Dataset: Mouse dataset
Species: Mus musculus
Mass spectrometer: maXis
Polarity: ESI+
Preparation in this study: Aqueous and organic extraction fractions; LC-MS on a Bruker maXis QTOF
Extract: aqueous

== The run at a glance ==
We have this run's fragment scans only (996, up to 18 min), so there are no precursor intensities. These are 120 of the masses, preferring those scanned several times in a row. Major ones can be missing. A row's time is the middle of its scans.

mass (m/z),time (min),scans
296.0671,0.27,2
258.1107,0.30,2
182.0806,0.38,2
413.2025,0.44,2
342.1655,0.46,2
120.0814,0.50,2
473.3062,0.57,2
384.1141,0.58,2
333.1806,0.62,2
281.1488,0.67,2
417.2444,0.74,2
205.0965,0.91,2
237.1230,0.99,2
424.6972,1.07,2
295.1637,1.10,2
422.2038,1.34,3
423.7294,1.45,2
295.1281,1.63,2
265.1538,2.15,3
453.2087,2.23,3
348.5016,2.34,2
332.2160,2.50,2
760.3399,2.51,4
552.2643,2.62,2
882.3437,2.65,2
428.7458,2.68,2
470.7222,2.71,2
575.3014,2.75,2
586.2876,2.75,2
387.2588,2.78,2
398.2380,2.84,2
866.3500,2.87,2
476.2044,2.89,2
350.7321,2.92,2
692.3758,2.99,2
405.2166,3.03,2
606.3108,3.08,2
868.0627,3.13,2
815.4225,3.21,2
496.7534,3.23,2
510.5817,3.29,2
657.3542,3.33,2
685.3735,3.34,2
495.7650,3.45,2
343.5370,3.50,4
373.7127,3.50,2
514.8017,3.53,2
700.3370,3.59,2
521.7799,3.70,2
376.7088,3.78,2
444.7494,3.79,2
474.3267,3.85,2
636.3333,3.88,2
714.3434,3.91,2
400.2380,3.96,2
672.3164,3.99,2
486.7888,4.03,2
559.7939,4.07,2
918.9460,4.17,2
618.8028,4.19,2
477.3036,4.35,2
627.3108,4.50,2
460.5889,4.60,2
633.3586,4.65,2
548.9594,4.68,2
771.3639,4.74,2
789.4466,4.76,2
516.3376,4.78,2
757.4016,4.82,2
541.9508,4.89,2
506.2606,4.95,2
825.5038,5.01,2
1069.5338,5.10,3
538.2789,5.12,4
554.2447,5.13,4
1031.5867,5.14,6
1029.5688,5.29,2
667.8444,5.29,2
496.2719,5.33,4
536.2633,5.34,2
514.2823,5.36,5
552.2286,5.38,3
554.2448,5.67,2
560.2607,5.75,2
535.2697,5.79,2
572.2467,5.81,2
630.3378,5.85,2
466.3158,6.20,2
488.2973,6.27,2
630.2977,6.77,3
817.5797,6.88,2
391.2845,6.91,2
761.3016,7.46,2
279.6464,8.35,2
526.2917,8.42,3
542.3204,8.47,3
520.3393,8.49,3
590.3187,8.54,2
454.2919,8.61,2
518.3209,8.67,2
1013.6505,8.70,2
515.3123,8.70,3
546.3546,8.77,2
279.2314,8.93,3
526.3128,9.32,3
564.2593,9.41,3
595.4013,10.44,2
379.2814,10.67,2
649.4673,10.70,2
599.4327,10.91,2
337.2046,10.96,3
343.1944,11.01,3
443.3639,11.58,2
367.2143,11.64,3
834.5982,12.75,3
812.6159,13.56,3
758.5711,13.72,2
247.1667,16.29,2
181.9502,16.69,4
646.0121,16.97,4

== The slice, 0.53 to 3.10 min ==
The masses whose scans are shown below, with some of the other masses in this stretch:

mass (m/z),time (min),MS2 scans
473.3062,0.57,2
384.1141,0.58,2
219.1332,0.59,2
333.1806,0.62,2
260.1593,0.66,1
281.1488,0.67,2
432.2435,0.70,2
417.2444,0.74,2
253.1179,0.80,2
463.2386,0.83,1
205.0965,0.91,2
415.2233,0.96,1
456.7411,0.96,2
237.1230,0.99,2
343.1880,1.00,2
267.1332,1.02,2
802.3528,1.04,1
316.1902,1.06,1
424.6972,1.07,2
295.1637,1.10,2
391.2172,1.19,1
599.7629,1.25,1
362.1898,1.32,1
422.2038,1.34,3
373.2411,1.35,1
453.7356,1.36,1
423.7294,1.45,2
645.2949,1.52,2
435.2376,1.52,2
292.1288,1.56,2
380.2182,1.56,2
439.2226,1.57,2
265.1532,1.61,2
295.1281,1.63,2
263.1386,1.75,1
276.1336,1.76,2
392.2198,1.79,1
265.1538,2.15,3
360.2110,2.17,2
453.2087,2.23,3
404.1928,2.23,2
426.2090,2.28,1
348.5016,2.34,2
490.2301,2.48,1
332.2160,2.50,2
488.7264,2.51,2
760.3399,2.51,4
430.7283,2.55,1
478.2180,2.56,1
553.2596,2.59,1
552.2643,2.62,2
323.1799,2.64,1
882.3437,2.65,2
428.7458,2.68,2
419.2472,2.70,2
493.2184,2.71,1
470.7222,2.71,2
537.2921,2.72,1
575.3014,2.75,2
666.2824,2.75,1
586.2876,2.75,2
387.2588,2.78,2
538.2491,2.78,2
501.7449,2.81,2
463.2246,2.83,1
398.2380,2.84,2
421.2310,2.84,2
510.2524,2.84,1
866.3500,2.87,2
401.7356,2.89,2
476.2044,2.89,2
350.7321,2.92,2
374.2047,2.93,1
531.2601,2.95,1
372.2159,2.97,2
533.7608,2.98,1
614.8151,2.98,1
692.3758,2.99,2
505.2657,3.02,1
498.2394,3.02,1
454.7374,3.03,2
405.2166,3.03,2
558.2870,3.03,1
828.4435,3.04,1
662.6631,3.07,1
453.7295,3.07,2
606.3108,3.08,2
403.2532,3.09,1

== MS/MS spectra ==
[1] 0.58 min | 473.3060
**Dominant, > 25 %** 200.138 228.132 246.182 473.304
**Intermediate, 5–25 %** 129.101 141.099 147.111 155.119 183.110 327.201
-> C21H41N6O6+; most likely C21H40N6O6 as [M+H]+. No structure assigned. (p = 0.94). Class: Polypeptides.
Peak assignments: 473.304 C21H41N6O6+ (precursor) | 327.201 C15H27N4O4+ | 228.132 C10H18N3O3+ | 200.138 C9H18N3O2+ | 183.110 C7H13N5O+•
Chance of each structure for C21H40N6O6 [M+H]+: CC(C)CC(NC(=O)C(N)CC(N)=O)C(=O)NC(C(=O)NC(CCCCN)C(=O)O)C(C)C (in silico), p=8% | CCC(C)C(NC(=O)C(N)CC(N)=O)C(=O)NC(C(=O)NC(CCCCN)C(=O)O)C(C)C (in silico), p=6% | none of these, p=86%

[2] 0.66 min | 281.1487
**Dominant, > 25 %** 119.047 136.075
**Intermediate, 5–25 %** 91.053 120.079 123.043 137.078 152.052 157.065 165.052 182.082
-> C14H21N2O4+; most likely C14H20N2O4 as [M+H]+. No structure assigned. (p = 0.98). Class: Carboxylic acids and derivatives.
Peak assignments: 136.075 C8H10NO+ | 123.043 C7H7O2+ | 91.053 C7H7+
Chance of each structure for C14H20N2O4 [M+H]+: 2-(butylcarbamoylamino)-3-(4-hydroxyphenyl)propanoic acid, CCCCNC(=O)NC(Cc1ccc(O)cc1)C(=O)O, p=4% | 2-(4-aminopentanoylamino)-3-(4-hydroxyphenyl)propanoic acid, CC(N)CCC(=O)NC(Cc1ccc(O)cc1)C(=O)O, p=4% | 2-(3-aminopentanoylamino)-3-(4-hydroxyphenyl)propanoic acid, CCC(N)CC(=O)NC(Cc1ccc(O)cc1)C(=O)O, p=4% | CC(C)(N)CC(=O)NC(Cc1ccc(O)cc1)C(=O)O, p=3% | none of these, p=85%

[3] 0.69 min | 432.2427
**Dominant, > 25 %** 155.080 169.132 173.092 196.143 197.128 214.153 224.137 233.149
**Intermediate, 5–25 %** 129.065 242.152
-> C18H34N5O7+; most likely C18H33N5O7 as [M+H]+. No structure assigned. (p = 0.91).
Peak assignments: 242.152 C16H20NO+ | 233.149 C10H21N2O4+ | 224.137 C11H18N3O2+ | 214.153 C10H20N3O2+ | 197.128 C10H17N2O2+ | 196.143 C10H18N3O+ | 169.132 C9H17N2O+ | 155.080 C7H11N2O2+ | 129.065 C5H9N2O2+
Chance of each structure for C18H33N5O7 [M+H]+: CC(C)CC(NC(=O)C(N)CCC(N)=O)C(=O)NC(C)C(=O)NC(C(=O)O)C(C)O (in silico), p=12% | CCC(C)C(NC(=O)C(N)CCC(N)=O)C(=O)NC(C)C(=O)NC(C(=O)O)C(C)O (in silico), p=6% | none of these, p=82%

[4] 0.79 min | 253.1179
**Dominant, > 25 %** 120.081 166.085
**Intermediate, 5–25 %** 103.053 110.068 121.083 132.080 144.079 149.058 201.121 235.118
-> C12H17N2O4+; most likely C12H16N2O4 as [M+H]+. No structure assigned. (p = 0.97). Class: Carboxylic acids and derivatives.
Peak assignments: 166.085 C9H12NO2+ (C3H5NO2 lost) | 149.058 C9H9O2+ | 144.079 C10H10N+ | 132.080 C9H10N+ | 103.053 C8H7+
Chance of each structure for C12H16N2O4 [M+H]+: Ser-phe, NC(CO)C(=O)NC(Cc1ccccc1)C(=O)O, p=15% | H-Phe-Ser-OH, NC(Cc1ccccc1)C(=O)NC(CO)C(=O)O, p=5% | none of these, p=80%

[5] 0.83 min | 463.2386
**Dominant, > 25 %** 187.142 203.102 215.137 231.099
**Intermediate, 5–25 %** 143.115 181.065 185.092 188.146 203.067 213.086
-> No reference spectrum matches. Formula: undetermined.

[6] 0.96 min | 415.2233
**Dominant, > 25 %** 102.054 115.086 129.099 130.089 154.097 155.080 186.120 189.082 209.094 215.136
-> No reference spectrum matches. Formula: undetermined. Small ions: 115.086 C5H11N2O+, 102.054 C4H8NO2+.

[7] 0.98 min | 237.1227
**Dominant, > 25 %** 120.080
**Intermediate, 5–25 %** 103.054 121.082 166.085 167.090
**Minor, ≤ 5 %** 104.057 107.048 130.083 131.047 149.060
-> C12H17N2O3+; most likely C12H16N2O3 as [M+H]+. No structure assigned. (p = 0.95).
Peak assignments: 166.085 C9H12NO2+ (C3H5NO lost) | 149.060 C9H9O2+ (C3H8N2O lost) | 107.048 C7H7O+ | 103.054 C8H7+

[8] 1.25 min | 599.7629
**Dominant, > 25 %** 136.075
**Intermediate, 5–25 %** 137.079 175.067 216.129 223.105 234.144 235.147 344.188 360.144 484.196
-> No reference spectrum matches. Formula: undetermined. Small ions: 136.075 C8H10NO+. Possible markers: 136.075 (tyrosine immonium).

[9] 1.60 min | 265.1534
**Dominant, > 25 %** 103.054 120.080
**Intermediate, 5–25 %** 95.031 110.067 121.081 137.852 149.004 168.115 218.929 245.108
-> C14H21N2O3+; most likely C14H20N2O3 as [M+H]+. No structure assigned. (p = 0.83).
Peak assignments: 103.054 C8H7+
Chance of each structure for C14H20N2O3 [M+H]+: Phenylalanylvaline, CC(C)C(NC(=O)C(N)Cc1ccccc1)C(=O)O, p=16% | none of these, p=84%

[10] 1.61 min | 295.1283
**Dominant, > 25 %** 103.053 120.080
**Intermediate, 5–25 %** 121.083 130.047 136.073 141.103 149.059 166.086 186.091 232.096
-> [M+H]+ of C14H18N2O5; best candidate, uncertain: Glutamylphenylalanine, NC(CCC(=O)NC(Cc1ccccc1)C(=O)O)C(=O)O. (p = 0.58). Class: Carboxylic acids and derivatives.
Peak assignments: 232.096 C13H14NO3+ (CH5NO2 lost) | 186.091 C12H12NO+ | 166.086 C9H12NO2+ | 149.059 C9H9O2+ | 103.053 C8H7+
Chance of each structure for C14H18N2O5 [M+H]+: Glutamylphenylalanine, NC(CCC(=O)NC(Cc1ccccc1)C(=O)O)C(=O)O, p=58% | none of these, p=42%

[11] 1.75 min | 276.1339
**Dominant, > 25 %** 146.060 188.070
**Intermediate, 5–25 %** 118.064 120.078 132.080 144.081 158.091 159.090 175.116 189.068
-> [M+H]+ of C14H17N3O3; a weak lead is Alanyl-tryptophan, CC(N)C(=O)NC(Cc1c[nH]c2ccccc12)C(=O)O or something close to it. (p = 0.50). Class: Carboxylic acids and derivatives.
Peak assignments: 188.070 C11H10NO2+ (C3H8N2O lost) | 159.090 C10H11N2+ | 158.091 C6H12N3O2+ | 146.060 C9H8NO+ | 144.081 C10H10N+ | 132.080 C9H10N+ | 118.064 C8H8N+
Chance of each structure for C14H17N3O3 [M+H]+: Alanyl-tryptophan, CC(N)C(=O)NC(Cc1c[nH]c2ccccc12)C(=O)O, p=40% | CNCC(=O)NC(Cc1c[nH]c2ccccc12)C(=O)O, p=8% | 2-(ethylcarbamoylamino)-3-(1H-indol-3-yl)propanoic acid, CCNC(=O)NC(Cc1c[nH]c2ccccc12)C(=O)O, p=3% | 2-(3-aminopropanoylamino)-3-(1H-indol-3-yl)propanoic acid, NCCC(=O)NC(Cc1c[nH]c2ccccc12)C(=O)O (in silico), p=3% | none of these, p=46%

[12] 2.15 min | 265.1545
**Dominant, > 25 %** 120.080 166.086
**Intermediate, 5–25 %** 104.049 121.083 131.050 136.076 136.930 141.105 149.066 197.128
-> C14H21N2O3+; most likely C14H20N2O3 as [M+H]+. No structure assigned. (p = 0.80). Class: Carboxylic acids and derivatives.
Peak assignments: 197.128 C10H17N2O2+ (C4H4O lost) | 166.086 C9H12NO2+ (C5H9NO lost) | 104.049 C7H6N+
Chance of each structure for C14H20N2O3 [M+H]+: 2-(5-aminopentanoylamino)-3-phenylpropanoic acid, NCCCCC(=O)NC(Cc1ccccc1)C(=O)O, p=17% | Phenamide, CC(C)(N)CC(=O)NC(Cc1ccccc1)C(=O)O, p=4% | none of these, p=79%

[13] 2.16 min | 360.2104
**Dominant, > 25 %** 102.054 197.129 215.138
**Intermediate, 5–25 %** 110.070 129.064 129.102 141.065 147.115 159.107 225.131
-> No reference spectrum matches. Formula: undetermined. Small ions: 141.065 C6H9N2O2+, 129.064 C5H9N2O2+, 110.070 C5H8N3+, 102.054 C4H8NO2+. Possible markers: 110.070 (histidine immonium).

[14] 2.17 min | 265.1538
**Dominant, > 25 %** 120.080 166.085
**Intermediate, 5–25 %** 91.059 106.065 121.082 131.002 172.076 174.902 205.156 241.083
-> C14H21N2O3+; most likely C14H20N2O3 as [M+H]+. No structure assigned. (p = 0.76). Class: Carboxylic acids and derivatives.
Peak assignments: 166.085 C9H12NO2+ (C5H9NO lost) | 106.065 C7H8N+

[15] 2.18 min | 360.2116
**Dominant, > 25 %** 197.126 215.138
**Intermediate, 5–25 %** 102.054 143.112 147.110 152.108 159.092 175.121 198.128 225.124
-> Ion formula probably C16H30N3O6+. (p = 0.54).
Peak assignments: 225.124 C14H15N3+• | 215.138 C10H19N2O3+ | 197.126 C10H17N2O2+ | 102.054 C4H8NO2+
Chance of each structure for C16H29N3O6 [M+H]+: Glu-Ile-Val, CCC(C)C(NC(=O)C(N)CCC(=O)O)C(=O)NC(C(=O)O)C(C)C, p=5% | Glu-Leu-Val, CC(C)CC(NC(=O)C(N)CCC(=O)O)C(=O)NC(C(=O)O)C(C)C, p=4% | Leu-Glu-Val, CC(C)CC(N)C(=O)NC(CCC(=O)O)C(=O)NC(C(=O)O)C(C)C, p=3% | none of these, p=88%

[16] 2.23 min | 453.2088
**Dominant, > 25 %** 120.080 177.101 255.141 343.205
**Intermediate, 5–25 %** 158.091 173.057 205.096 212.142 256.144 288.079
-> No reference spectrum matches. Formula: undetermined.

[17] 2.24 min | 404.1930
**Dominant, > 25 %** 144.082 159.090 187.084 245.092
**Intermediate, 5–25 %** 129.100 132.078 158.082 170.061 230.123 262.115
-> Ion formula probably C19H26N5O5+. (p = 0.56).
Peak assignments: 245.092 C13H13N2O3+ | 230.123 C8H16N5O3+ | 159.090 C10H11N2+ | 158.082 C10H10N2+•

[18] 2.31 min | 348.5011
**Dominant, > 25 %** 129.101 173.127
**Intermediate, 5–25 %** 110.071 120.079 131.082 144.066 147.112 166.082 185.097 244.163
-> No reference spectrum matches. Formula: undetermined. Small ions: 147.112 C6H15N2O2+, 110.071 C5H8N3+. Possible markers: 110.071 (histidine immonium).

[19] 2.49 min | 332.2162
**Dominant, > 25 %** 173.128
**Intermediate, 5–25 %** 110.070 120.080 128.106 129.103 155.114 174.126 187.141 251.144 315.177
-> Ion formula probably C15H30N3O5+. A better scan would help confirm this. (p = 0.65).
Peak assignments: 173.128 C8H17N2O2+ | 128.106 C7H14NO+ | 110.070 C5H8N3+
Chance of each structure for C15H29N3O5 [M+H]+: Thr-Val-Ile, CCC(C)C(NC(=O)C(NC(=O)C(N)C(C)O)C(C)C)C(=O)O, p=10% | Thr-Val-Leu, CC(C)CC(NC(=O)C(NC(=O)C(N)C(C)O)C(C)C)C(=O)O, p=9% | none of these, p=81%

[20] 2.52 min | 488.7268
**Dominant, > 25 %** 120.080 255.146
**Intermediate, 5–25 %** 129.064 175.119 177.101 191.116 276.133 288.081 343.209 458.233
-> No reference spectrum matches. Formula: undetermined. Small ions: 129.064 C5H9N2O2+.

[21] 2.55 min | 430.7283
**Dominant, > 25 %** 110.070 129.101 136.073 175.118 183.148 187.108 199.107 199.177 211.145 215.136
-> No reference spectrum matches. Formula: undetermined. Small ions: 110.070 C5H8N3+. Possible markers: 110.070 (histidine immonium).

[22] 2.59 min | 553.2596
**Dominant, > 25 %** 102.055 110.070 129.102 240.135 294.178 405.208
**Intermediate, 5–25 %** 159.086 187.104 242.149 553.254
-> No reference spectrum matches. Formula: undetermined. Small ions: 110.070 C5H8N3+, 102.055 C4H8NO2+. Possible markers: 110.070 (histidine immonium).

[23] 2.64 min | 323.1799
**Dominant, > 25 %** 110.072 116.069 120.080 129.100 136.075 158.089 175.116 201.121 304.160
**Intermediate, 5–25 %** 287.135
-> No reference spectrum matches. Formula: undetermined.

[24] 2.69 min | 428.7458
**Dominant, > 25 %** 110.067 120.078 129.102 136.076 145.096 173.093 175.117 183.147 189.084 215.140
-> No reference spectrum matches. Formula: undetermined. Small ions: 145.096 C6H13N2O2+.

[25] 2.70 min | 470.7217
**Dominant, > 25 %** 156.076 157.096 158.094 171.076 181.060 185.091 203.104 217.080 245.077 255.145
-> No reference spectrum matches. Formula: undetermined. Small ions: 171.076 C7H11N2O3+.

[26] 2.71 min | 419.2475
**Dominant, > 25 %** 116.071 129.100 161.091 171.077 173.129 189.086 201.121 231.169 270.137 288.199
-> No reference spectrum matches. Formula: undetermined. Small ions: 161.091 C6H13N2O3+.

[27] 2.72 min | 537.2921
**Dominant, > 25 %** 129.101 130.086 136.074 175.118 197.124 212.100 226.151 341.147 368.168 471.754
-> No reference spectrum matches. Formula: undetermined. Small ions: 130.086 C6H12NO2+.

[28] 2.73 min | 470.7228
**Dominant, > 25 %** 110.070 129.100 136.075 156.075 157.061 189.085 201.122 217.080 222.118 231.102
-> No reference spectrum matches. Formula: undetermined. Small ions: 110.070 C5H8N3+. Possible markers: 110.070 (histidine immonium).

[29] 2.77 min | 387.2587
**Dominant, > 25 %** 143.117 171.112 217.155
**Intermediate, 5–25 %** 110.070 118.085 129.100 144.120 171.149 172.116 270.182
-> C18H35N4O5+; most likely C18H34N4O5 as [M+H]+. No structure assigned. (p = 0.96).
Peak assignments: 171.149 C9H19N2O+ | 171.112 C8H15N2O2+ | 143.117 C7H15N2O+ | 118.085 C5H12NO2+ | 110.070 C5H8N3+
Chance of each structure for C18H34N4O5 [M+H]+: CC(N)C(=O)NC(C(=O)NC(C(=O)NC(C(=O)O)C(C)C)C(C)C)C(C)C (in silico), p=16% | none of these, p=84%

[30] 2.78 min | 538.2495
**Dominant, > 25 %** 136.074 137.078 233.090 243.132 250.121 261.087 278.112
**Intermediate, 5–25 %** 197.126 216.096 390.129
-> C24H36N5O9+; most likely C24H35N5O9 as [M+H]+. No structure assigned. A better scan would help confirm this. (p = 0.91).
Peak assignments: 278.112 C13H16N3O4+ | 261.087 C13H13N2O4+ | 250.121 C17H16NO+ | 243.132 C11H19N2O4+ | 216.096 C8H14N3O4+ | 197.126 C8H15N5O+• | 136.074 C8H10NO+

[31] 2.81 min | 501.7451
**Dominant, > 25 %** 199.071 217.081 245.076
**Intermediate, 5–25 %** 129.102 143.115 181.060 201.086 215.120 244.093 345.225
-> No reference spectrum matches. Formula: undetermined.

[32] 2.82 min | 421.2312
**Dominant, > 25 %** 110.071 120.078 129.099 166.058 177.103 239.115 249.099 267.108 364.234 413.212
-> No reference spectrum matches. Formula: undetermined.

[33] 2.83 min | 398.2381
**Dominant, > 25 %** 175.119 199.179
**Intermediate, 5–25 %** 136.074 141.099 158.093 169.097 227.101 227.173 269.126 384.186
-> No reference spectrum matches. Formula: undetermined.

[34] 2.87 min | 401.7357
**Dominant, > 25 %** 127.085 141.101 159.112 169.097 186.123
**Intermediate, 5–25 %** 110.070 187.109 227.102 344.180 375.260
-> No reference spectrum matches. Formula: undetermined.

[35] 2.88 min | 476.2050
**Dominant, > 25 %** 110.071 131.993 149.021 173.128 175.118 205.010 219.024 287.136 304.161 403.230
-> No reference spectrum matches. Ranked ion formulas (unconfirmed): C20H34N3O8S+ 0.09.

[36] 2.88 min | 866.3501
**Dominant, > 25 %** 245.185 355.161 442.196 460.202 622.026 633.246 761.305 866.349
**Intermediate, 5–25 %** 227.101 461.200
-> Ion formula probably C36H52N9O16+. (p = 0.65).
Peak assignments: 866.349 C36H52N9O16+ (precursor) | 761.305 C33H45N8O13+ | 245.185 C12H25N2O3+

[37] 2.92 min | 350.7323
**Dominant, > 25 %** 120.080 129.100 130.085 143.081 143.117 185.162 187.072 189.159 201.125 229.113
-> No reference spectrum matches. Formula: undetermined. Small ions: 143.081 C6H11N2O2+.

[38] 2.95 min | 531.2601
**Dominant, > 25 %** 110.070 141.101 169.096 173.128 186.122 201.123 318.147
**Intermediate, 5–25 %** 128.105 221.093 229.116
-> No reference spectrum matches. Formula: undetermined. Small ions: 110.070 C5H8N3+. Possible markers: 110.070 (histidine immonium).

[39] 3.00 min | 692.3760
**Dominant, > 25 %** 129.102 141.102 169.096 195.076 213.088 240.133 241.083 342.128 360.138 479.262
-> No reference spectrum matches. Formula: undetermined. Small ions: 141.102 C7H13N2O+.

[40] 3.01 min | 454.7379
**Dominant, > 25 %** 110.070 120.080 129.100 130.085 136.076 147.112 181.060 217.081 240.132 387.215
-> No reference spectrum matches. Formula: undetermined. Small ions: 110.070 C5H8N3+. Possible markers: 110.070 (histidine immonium).

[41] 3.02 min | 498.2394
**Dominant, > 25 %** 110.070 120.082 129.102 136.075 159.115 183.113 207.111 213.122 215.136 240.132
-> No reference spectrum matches. Formula: undetermined. Small ions: 136.075 C8H10NO+, 110.070 C5H8N3+. Possible markers: 136.075 (tyrosine immonium), 110.070 (histidine immonium).

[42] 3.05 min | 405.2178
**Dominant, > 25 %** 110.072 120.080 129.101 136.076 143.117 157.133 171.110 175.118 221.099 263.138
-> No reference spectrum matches. Formula: undetermined. Small ions: 136.076 C8H10NO+. Possible markers: 136.076 (tyrosine immonium).

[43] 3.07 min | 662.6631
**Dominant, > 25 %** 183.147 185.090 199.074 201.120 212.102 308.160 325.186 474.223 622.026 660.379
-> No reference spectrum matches. Formula: undetermined.

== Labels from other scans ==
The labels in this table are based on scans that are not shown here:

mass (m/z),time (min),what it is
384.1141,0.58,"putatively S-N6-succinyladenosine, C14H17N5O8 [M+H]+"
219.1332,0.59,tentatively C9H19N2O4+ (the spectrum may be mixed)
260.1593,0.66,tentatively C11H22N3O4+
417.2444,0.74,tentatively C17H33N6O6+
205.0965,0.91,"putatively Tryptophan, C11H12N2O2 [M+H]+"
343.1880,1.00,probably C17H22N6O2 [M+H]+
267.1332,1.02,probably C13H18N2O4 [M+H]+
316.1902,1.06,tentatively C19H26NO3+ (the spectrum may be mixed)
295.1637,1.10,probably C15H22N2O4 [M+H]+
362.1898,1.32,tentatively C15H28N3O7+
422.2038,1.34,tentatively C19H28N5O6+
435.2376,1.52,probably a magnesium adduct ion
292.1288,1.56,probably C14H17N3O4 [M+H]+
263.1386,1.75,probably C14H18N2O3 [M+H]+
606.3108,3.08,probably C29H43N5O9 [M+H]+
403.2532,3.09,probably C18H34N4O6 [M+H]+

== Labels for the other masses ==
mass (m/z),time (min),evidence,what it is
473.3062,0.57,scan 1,probably C21H40N6O6 [M+H]+
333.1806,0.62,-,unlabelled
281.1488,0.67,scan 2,probably C14H20N2O4 [M+H]+
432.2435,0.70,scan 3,probably C18H33N5O7 [M+H]+
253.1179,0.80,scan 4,probably C12H16N2O4 [M+H]+
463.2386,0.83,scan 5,unlabelled
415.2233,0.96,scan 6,unlabelled
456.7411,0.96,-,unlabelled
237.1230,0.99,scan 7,probably C12H16N2O3 [M+H]+
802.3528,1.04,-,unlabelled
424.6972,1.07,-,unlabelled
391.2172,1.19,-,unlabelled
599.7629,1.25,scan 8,unlabelled
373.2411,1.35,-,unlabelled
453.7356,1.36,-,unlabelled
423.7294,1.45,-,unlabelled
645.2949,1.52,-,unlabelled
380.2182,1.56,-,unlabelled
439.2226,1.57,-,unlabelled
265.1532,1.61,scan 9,probably C14H20N2O3 [M+H]+
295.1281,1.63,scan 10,"tentatively Glutamylphenylalanine, C14H18N2O5 [M+H]+"
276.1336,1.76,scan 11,"tentatively Alanyl-tryptophan or an isomer, C14H17N3O3 [M+H]+"
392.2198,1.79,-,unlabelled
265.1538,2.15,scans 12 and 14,probably C14H20N2O3 [M+H]+
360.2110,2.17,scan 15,tentatively C16H30N3O6+
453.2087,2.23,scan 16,unlabelled
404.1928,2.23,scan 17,tentatively C19H26N5O5+
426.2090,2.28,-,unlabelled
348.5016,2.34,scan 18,unlabelled
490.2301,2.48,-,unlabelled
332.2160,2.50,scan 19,tentatively C15H30N3O5+
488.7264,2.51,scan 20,unlabelled
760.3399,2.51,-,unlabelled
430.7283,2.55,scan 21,unlabelled
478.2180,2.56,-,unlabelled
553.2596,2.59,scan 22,unlabelled
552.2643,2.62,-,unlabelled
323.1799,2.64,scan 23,unlabelled
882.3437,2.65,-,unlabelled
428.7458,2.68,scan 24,unlabelled
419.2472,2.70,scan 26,unlabelled
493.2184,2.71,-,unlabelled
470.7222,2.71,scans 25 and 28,unlabelled
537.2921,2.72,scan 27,unlabelled
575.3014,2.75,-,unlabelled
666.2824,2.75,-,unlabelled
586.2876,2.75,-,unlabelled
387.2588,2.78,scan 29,probably C18H34N4O5 [M+H]+
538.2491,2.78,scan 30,probably C24H35N5O9 [M+H]+
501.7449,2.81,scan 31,unlabelled
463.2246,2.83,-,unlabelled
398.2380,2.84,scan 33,unlabelled
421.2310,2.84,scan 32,unlabelled
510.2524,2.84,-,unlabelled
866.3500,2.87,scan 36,tentatively C36H52N9O16+
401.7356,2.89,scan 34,unlabelled
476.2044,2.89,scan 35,unlabelled
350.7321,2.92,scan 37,unlabelled
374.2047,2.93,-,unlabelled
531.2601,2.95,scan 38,unlabelled
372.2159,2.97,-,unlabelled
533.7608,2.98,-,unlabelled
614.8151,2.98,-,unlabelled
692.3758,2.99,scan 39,unlabelled
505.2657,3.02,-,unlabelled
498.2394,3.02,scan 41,unlabelled
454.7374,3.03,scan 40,unlabelled
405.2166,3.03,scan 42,unlabelled
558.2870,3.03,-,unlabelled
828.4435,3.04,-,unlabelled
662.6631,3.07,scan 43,unlabelled
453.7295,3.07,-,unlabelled